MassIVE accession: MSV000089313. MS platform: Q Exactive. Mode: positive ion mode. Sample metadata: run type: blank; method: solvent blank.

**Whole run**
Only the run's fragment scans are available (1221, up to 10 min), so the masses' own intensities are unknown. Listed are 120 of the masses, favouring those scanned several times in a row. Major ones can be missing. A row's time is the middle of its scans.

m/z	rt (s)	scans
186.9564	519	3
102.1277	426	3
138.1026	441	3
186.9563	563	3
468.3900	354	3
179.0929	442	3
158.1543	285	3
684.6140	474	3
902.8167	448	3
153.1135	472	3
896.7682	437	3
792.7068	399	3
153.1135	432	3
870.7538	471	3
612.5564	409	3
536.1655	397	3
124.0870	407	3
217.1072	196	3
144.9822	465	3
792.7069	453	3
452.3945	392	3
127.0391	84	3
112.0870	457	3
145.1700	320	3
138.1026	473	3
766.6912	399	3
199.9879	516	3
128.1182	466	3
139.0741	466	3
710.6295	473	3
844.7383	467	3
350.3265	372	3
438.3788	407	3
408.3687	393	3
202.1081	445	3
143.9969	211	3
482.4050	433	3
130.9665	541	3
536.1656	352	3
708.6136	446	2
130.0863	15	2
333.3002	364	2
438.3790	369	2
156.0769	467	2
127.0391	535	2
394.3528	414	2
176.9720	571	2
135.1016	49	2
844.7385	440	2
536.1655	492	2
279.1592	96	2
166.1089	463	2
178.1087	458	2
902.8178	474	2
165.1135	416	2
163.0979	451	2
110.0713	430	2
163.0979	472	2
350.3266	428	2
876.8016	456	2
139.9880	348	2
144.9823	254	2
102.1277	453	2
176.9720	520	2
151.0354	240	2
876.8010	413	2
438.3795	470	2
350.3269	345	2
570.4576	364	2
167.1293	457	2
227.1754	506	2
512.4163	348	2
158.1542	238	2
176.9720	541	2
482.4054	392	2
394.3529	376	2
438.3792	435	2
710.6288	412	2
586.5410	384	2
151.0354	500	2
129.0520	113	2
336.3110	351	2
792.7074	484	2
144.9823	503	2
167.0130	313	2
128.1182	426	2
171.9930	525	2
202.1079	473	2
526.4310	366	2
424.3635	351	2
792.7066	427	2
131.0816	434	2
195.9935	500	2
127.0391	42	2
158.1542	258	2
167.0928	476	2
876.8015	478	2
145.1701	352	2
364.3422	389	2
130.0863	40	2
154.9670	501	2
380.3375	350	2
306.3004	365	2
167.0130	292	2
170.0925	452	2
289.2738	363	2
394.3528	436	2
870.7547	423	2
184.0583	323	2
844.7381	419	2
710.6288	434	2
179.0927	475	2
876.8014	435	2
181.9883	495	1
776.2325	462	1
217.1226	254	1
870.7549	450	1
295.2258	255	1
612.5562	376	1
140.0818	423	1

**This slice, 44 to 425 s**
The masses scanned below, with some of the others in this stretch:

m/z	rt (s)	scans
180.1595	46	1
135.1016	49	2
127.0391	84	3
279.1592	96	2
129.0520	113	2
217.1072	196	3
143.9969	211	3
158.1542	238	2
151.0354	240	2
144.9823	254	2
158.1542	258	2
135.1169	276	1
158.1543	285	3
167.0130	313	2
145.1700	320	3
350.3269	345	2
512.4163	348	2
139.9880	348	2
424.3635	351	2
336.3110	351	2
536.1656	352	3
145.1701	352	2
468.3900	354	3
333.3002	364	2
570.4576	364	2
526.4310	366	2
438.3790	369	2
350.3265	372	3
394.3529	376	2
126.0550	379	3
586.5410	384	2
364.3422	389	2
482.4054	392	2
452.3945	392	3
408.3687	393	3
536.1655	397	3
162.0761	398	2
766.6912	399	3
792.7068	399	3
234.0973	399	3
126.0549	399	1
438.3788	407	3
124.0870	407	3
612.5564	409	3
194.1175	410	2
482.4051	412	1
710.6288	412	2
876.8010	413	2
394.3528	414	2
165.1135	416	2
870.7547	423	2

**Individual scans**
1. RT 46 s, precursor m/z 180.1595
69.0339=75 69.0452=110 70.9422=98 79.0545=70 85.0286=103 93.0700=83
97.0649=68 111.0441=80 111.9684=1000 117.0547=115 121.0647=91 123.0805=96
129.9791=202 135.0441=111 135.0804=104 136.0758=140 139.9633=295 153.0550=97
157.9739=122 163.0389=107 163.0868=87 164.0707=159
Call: Formula: undetermined. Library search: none.

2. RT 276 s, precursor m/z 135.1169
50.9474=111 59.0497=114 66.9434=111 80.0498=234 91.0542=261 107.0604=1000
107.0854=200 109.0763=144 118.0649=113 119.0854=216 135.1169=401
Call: Best ion formula, uncertain: C10H15+. May be an in-source fragment.

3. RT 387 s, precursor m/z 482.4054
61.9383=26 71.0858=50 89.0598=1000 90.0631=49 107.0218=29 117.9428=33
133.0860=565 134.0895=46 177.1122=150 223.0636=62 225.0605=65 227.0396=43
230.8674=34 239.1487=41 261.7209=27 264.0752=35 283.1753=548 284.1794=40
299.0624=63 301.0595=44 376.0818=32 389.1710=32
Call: Ion C25H56NO7+, likely [M+NH4]+ of C25H52O7; structure open.
Peak assignments: 283.1753 C12H27O7+ loss of C13H29N; 239.1487 C10H23O6+; 71.0858 C5H11+
Candidates for C25H52O7 [M+NH4]+, with the chance of each: CCCCCCCCCCCCCOCCOCCOCCOCCOCCOCCO: 28%; CCCCCCCCCCCC(C)OCCOCCOCCOCCOCCOCCO (in silico): 6%; none of these: 66%

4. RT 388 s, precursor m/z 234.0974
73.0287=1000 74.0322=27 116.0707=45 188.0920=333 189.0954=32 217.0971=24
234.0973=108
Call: Composition C9H16NO6+; not identified further.
Peak assignments: 234.0973 precursor; 188.0920 C8H14NO4+ loss of CH2O2; 116.0707 C5H10NO2+ loss of C4H6O4; 73.0287 C3H5O2+ loss of C6H11NO4
Candidates for C9H15NO6 [M+H]+, with the chance of each: 2-[bis(2-formyloxyethyl)amino]ethyl formate, O=COCCN(CCOC=O)CCOC=O: 42%; 3-[bis(2-formyloxyethyl)amino]propanoic acid, O=COCCN(CCOC=O)CCC(=O)O: 5%; 3-[bis(2-carboxyethyl)amino]propanoic acid, O=C(O)CCN(CCC(=O)O)CCC(=O)O: 4%; none of these: 49%

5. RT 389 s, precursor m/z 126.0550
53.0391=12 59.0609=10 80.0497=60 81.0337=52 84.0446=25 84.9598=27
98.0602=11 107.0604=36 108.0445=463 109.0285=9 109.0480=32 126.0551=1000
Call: Composition C6H8NO2+; not identified further.
Peak assignments: 126.0551 precursor; 108.0445 C6H6NO+ loss of H2O; 84.0446 C4H6NO+ loss of C2H2O; 81.0337 C5H5O+ loss of CH3NO; 80.0497 C5H6N+ loss of CH2O2

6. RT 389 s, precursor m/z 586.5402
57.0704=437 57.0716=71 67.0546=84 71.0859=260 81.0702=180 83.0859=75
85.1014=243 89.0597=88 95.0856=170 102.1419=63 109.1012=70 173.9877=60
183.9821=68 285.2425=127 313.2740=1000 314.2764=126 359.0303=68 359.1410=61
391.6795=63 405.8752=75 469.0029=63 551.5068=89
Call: Fragments are those of a diacylglycerol. Mass fits DG 16:0_16:0, C35H68O5, as [M+NH4]+.
Peak assignments: 551.5068 C35H67O4+ loss of H2O + NH3; 313.2740 C19H37O3+; 285.2425 C17H33O3+; 109.1012 C8H13+; 95.0856 C7H11+; 85.1014 C6H13+; 83.0859 C6H11+; 81.0702 C6H9+; 71.0859 C5H11+; 67.0546 C5H7+; 57.0704 C4H9+

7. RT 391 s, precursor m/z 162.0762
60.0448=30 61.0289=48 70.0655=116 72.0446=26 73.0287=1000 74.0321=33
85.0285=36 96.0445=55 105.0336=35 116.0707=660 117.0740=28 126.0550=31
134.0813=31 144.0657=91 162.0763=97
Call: Composition C6H12NO4+; not identified further.
Peak assignments: 162.0763 precursor; 144.0657 C6H10NO3+ loss of H2O; 116.0707 C5H10NO2+ loss of CH2O2; 96.0445 C5H6NO+; 73.0287 C3H5O2+ loss of C3H7NO2; 70.0655 C4H8N+ loss of C2H4O4; 61.0289 C2H5O2+ loss of C4H7NO2

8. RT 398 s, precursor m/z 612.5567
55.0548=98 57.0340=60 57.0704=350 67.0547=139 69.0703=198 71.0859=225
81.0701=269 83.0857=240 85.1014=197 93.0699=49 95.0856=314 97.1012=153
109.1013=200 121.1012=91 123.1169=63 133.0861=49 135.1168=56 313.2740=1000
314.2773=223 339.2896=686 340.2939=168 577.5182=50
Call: diacylglycerol; DG 16:0_18:1; C37H70O5; [M+NH4]+. Double-bond positions are not determined.
Peak assignments: 577.5182 C37H69O4+ loss of H2O + NH3; 339.2896 C21H39O3+; 313.2740 C19H37O3+; 135.1168 C10H15+; 123.1169 C9H15+; 121.1012 C9H13+; 109.1013 C8H13+; 97.1012 C7H13+; 95.0856 C7H11+; 93.0699 C7H9+; 85.1014 C6H13+; 83.0857 C6H11+; 81.0701 C6H9+; 71.0859 C5H11+; 69.0703 C5H9+; 67.0547 C5H7+; 57.0704 C4H9+; 57.0340 C3H5O+; 55.0548 C4H7+

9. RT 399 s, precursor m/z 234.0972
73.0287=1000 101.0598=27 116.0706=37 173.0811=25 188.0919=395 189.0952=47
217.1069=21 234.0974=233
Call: Composition C9H16NO6+; not identified further.
Peak assignments: 234.0974 precursor; 188.0919 C8H14NO4+ loss of CH2O2; 73.0287 C3H5O2+ loss of C6H11NO4
Candidates for C9H15NO6 [M+H]+, with the chance of each: 2-[bis(2-formyloxyethyl)amino]ethyl formate, O=COCCN(CCOC=O)CCOC=O: 42%; 3-[bis(2-formyloxyethyl)amino]propanoic acid, O=COCCN(CCOC=O)CCC(=O)O: 5%; 3-[bis(2-carboxyethyl)amino]propanoic acid, O=C(O)CCN(CCC(=O)O)CCC(=O)O: 4%; none of these: 49%

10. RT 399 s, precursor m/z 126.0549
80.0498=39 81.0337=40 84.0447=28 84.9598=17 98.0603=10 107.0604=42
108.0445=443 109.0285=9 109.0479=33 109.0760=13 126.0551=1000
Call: Composition C6H8NO2+; not identified further.
Peak assignments: 126.0551 precursor; 108.0445 C6H6NO+ loss of H2O; 84.0447 C4H6NO+ loss of C2H2O; 81.0337 C5H5O+ loss of CH3NO; 80.0498 C5H6N+ loss of CH2O2

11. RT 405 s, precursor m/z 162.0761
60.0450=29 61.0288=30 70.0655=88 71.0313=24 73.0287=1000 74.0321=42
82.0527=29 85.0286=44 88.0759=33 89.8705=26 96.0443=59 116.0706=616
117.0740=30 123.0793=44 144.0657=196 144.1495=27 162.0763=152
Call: Composition C6H12NO4+; not identified further.
Peak assignments: 162.0763 precursor; 144.0657 C6H10NO3+ loss of H2O; 116.0706 C5H10NO2+ loss of CH2O2; 96.0443 C5H6NO+; 85.0286 C4H5O2+ loss of C2H7NO2; 73.0287 C3H5O2+ loss of C3H7NO2; 70.0655 C4H8N+ loss of C2H4O4

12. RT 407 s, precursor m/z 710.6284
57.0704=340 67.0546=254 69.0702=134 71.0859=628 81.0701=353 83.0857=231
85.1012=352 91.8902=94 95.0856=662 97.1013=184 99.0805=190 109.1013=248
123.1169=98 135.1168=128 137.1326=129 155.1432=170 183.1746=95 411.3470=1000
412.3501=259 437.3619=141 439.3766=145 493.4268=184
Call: Ion C43H84NO6+, likely [M+NH4]+ of C43H80O6; structure open. Likely class: Glycerolipids.
Peak assignments: 493.4268 C31H57O4+; 439.3766 C27H51O4+; 437.3619 C27H49O4+; 411.3470 C25H47O4+; 183.1746 C12H23O+; 155.1432 C10H19O+; 137.1326 C10H17+; 135.1168 C10H15+; 123.1169 C9H15+; 109.1013 C8H13+; 99.0805 C6H11O+; 97.1013 C7H13+; 95.0856 C7H11+; 85.1012 C6H13+; 83.0857 C6H11+; 81.0701 C6H9+; 71.0859 C5H11+; 69.0702 C5H9+; 67.0546 C5H7+; 57.0704 C4H9+

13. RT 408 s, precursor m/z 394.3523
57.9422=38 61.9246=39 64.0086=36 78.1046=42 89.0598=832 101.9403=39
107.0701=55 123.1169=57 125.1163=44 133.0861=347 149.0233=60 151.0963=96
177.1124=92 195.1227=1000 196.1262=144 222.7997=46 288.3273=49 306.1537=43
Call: Ion C21H48NO5+, likely [M+NH4]+ of C21H44O5; structure open.
Peak assignments: 195.1227 C8H19O5+ loss of C13H29N; 151.0963 C6H15O4+; 123.1169 C9H15+; 107.0701 C4H11O3+
Candidates for C21H44O5 [M+NH4]+, with the chance of each: 2-[2-[2-(2-tridecoxyethoxy)ethoxy]ethoxy]ethanol, CCCCCCCCCCCCCOCCOCCOCCOCCO: 13%; 2-[2-[2-(2-tridecan-7-yloxyethoxy)ethoxy]ethoxy]ethanol, CCCCCCC(CCCCCC)OCCOCCOCCOCCO: 6%; CCCCCCCCCCCC(C)OCCOCCOCCOCCO (in silico): 4%; none of these: 77%

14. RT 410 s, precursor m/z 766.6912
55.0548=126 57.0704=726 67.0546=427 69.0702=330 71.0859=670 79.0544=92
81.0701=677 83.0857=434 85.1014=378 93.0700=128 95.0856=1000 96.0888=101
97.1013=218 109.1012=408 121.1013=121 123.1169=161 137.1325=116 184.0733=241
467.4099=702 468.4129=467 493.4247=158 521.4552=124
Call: Lipid: TG 44:1 (C47H88O6, [M+NH4]+). Sum composition; the individual chains are not resolved.
Peak assignments: 521.4552 C33H61O4+; 493.4247 C31H57O4+; 467.4099 C29H55O4+; 137.1325 C10H17+; 123.1169 C9H15+; 121.1013 C9H13+; 109.1012 C8H13+; 97.1013 C7H13+; 95.0856 C7H11+; 93.0700 C7H9+; 85.1014 C6H13+; 83.0857 C6H11+; 81.0701 C6H9+; 79.0544 C6H7+; 71.0859 C5H11+; 69.0702 C5H9+; 67.0546 C5H7+; 57.0704 C4H9+; 55.0548 C4H7+

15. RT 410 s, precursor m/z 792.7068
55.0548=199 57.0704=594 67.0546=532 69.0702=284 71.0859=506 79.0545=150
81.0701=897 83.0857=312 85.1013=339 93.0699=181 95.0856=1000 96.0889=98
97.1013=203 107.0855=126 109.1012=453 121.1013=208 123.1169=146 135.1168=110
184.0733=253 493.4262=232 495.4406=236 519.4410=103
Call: Level 3: TG 46:2 | C49H90O6 | [M+NH4]+. Sum composition; the individual chains are not resolved.
Peak assignments: 519.4410 C33H59O4+; 495.4406 C31H59O4+; 493.4262 C31H57O4+; 135.1168 C10H15+; 123.1169 C9H15+; 121.1013 C9H13+; 109.1012 C8H13+; 107.0855 C8H11+; 97.1013 C7H13+; 95.0856 C7H11+; 93.0699 C7H9+; 85.1013 C6H13+; 83.0857 C6H11+; 81.0701 C6H9+; 79.0545 C6H7+; 71.0859 C5H11+; 69.0702 C5H9+; 67.0546 C5H7+; 57.0704 C4H9+; 55.0548 C4H7+

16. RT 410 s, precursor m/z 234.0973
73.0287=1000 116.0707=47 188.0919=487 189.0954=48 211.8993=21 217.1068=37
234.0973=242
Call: Composition C9H16NO6+; not identified further.
Peak assignments: 234.0973 precursor; 188.0919 C8H14NO4+ loss of CH2O2; 116.0707 C5H10NO2+ loss of C4H6O4; 73.0287 C3H5O2+ loss of C6H11NO4
Candidates for C9H15NO6 [M+H]+, with the chance of each: 2-[bis(2-formyloxyethyl)amino]ethyl formate, O=COCCN(CCOC=O)CCOC=O: 42%; 3-[bis(2-formyloxyethyl)amino]propanoic acid, O=COCCN(CCOC=O)CCC(=O)O: 5%; 3-[bis(2-carboxyethyl)amino]propanoic acid, O=C(O)CCN(CCC(=O)O)CCC(=O)O: 4%; none of these: 49%

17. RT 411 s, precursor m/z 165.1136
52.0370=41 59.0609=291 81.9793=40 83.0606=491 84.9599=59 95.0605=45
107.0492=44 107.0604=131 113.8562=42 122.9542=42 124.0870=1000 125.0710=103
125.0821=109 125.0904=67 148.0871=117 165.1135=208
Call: Composition C8H13N4+; not identified further.
Peak assignments: 165.1135 precursor; 148.0871 C8H10N3+ loss of NH3; 125.0821 C5H9N4+ loss of C3H4; 124.0870 C6H10N3+ loss of C2H3N; 107.0604 C6H7N2+ loss of C2H6N2; 95.0605 C5H7N2+ loss of C3H6N2; 83.0606 C4H7N2+ loss of C4H6N2; 59.0609 C2H7N2+ loss of C6H6N2

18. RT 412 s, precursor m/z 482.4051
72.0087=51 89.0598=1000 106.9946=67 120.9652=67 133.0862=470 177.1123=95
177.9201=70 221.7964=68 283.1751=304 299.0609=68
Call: Ion C25H56NO7+, likely [M+NH4]+ of C25H52O7; structure open.
Peak assignments: 283.1751 C12H27O7+ loss of C13H29N
Candidates for C25H52O7 [M+NH4]+, with the chance of each: CCCCCCCCCCCCCOCCOCCOCCOCCOCCOCCO: 28%; CCCCCCCCCCCC(C)OCCOCCOCCOCCOCCOCCO (in silico): 6%; none of these: 66%

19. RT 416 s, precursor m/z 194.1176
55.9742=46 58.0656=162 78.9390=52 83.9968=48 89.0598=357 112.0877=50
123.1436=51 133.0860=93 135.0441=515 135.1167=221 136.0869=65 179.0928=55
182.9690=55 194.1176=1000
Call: Composition C11H16NO2+; not identified further.
Peak assignments: 194.1176 precursor; 135.1167 C10H15+ loss of CHNO2; 135.0441 C8H7O2+ loss of C3H9N; 58.0656 C3H8N+ loss of C8H8O2
Candidates, with the chance of each: (3-carboxyphenyl)methyl-trimethylazanium, C[N+](C)(C)Cc1cccc(C(=O)O)c1 as [M]+: 22%; (4-carboxyphenyl)methyl-trimethylazanium, C[N+](C)(C)Cc1ccc(C(=O)O)cc1 as [M]+: 17%; 1,3-Benzodioxolylbutanamine, CCC(N)Cc1ccc2c(c1)OCO2 as [M+H]+: 11%; C[N+](C)(C)CC(=O)c1ccc(O)cc1 as [M]+ (in silico): 3%; none of these: 47%

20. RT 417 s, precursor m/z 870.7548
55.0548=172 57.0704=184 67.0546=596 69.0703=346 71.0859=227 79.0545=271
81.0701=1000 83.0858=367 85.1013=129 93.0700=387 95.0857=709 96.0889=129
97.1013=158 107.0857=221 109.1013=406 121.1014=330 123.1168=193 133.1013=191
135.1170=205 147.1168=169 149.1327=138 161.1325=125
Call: Ion C55H100NO6+, likely [M+NH4]+ of C55H96O6; structure open. Likely class: Glycerolipids.
Peak assignments: 161.1325 C12H17+; 149.1327 C11H17+; 147.1168 C11H15+; 135.1170 C10H15+; 133.1013 C10H13+; 123.1168 C9H15+; 121.1014 C9H13+; 109.1013 C8H13+; 107.0857 C8H11+; 97.1013 C7H13+; 95.0857 C7H11+; 93.0700 C7H9+; 85.1013 C6H13+; 83.0858 C6H11+; 81.0701 C6H9+; 79.0545 C6H7+; 71.0859 C5H11+; 69.0703 C5H9+; 67.0546 C5H7+; 57.0704 C4H9+; 55.0548 C4H7+

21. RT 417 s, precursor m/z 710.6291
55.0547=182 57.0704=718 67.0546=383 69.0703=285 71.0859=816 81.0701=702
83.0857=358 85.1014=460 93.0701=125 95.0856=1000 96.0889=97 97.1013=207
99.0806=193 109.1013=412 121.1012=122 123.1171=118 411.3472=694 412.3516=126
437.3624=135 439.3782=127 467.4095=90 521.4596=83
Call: Ion C43H84NO6+, likely [M+NH4]+ of C43H80O6; structure open. Likely class: Glycerolipids.
Peak assignments: 521.4596 C33H61O4+ loss of C10H23NO2; 467.4095 C29H55O4+; 439.3782 C27H51O4+; 437.3624 C27H49O4+; 411.3472 C25H47O4+; 123.1171 C9H15+; 121.1012 C9H13+; 109.1013 C8H13+; 99.0806 C6H11O+; 97.1013 C7H13+; 95.0856 C7H11+; 93.0701 C7H9+; 85.1014 C6H13+; 83.0857 C6H11+; 81.0701 C6H9+; 71.0859 C5H11+; 69.0703 C5H9+; 67.0546 C5H7+; 57.0704 C4H9+; 55.0547 C4H7+

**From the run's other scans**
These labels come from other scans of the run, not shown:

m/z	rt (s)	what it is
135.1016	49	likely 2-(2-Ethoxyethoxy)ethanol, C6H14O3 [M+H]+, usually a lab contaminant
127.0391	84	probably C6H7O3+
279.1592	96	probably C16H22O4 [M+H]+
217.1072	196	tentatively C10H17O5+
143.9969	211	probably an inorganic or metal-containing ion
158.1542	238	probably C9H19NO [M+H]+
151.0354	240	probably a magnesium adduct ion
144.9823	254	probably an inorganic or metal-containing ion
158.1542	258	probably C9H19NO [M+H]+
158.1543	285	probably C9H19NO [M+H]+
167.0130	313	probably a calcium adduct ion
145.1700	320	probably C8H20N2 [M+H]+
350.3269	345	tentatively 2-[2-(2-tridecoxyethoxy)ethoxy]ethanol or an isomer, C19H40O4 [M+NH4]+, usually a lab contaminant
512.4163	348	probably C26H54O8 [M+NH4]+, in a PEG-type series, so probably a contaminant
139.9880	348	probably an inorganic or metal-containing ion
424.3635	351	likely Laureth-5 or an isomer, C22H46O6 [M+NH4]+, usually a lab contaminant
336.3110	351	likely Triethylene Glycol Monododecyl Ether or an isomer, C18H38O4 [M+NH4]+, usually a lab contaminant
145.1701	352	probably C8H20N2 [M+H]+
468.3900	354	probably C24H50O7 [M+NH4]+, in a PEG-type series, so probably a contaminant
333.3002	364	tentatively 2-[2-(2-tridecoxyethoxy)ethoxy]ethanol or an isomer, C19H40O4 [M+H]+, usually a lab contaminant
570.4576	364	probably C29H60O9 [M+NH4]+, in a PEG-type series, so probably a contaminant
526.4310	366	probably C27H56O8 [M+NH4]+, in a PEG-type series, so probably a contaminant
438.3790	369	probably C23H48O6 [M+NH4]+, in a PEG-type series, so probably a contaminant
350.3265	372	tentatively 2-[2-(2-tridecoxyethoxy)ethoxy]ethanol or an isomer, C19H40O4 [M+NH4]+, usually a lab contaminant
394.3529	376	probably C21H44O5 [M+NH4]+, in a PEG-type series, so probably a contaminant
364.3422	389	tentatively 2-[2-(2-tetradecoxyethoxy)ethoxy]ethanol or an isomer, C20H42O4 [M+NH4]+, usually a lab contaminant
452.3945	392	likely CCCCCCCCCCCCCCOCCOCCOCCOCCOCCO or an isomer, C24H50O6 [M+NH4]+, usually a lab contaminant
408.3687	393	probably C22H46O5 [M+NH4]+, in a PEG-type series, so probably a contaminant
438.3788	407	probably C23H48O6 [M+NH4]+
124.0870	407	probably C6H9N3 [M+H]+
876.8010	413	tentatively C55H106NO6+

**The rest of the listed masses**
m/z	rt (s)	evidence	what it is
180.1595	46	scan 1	unlabelled
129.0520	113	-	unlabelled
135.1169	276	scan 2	tentatively C10H15+
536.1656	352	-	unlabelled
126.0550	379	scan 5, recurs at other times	C6H8NO2+ (perhaps background, or a peak's tail)
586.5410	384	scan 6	DG 16:0_16:0, C35H68O5 [M+NH4]+
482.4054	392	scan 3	probably C25H52O7 [M+NH4]+
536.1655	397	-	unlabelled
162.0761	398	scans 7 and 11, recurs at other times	C6H12NO4+ (perhaps background, or a peak's tail)
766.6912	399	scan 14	TG 44:1, C47H88O6 [M+NH4]+
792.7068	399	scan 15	TG 46:2, C49H90O6 [M+NH4]+
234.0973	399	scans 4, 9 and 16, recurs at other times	C9H16NO6+ (perhaps background, or a peak's tail)
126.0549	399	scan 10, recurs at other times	C6H8NO2+ (perhaps background, or a peak's tail)
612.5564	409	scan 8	DG 16:0_18:1, C37H70O5 [M+NH4]+
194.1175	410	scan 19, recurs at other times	C11H16NO2+ (perhaps background, or a peak's tail)
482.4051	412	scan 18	probably C25H52O7 [M+NH4]+
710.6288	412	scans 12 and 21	probably C43H80O6 [M+NH4]+
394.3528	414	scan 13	probably C21H44O5 [M+NH4]+
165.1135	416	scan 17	C8H13N4+
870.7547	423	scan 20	probably C55H96O6 [M+NH4]+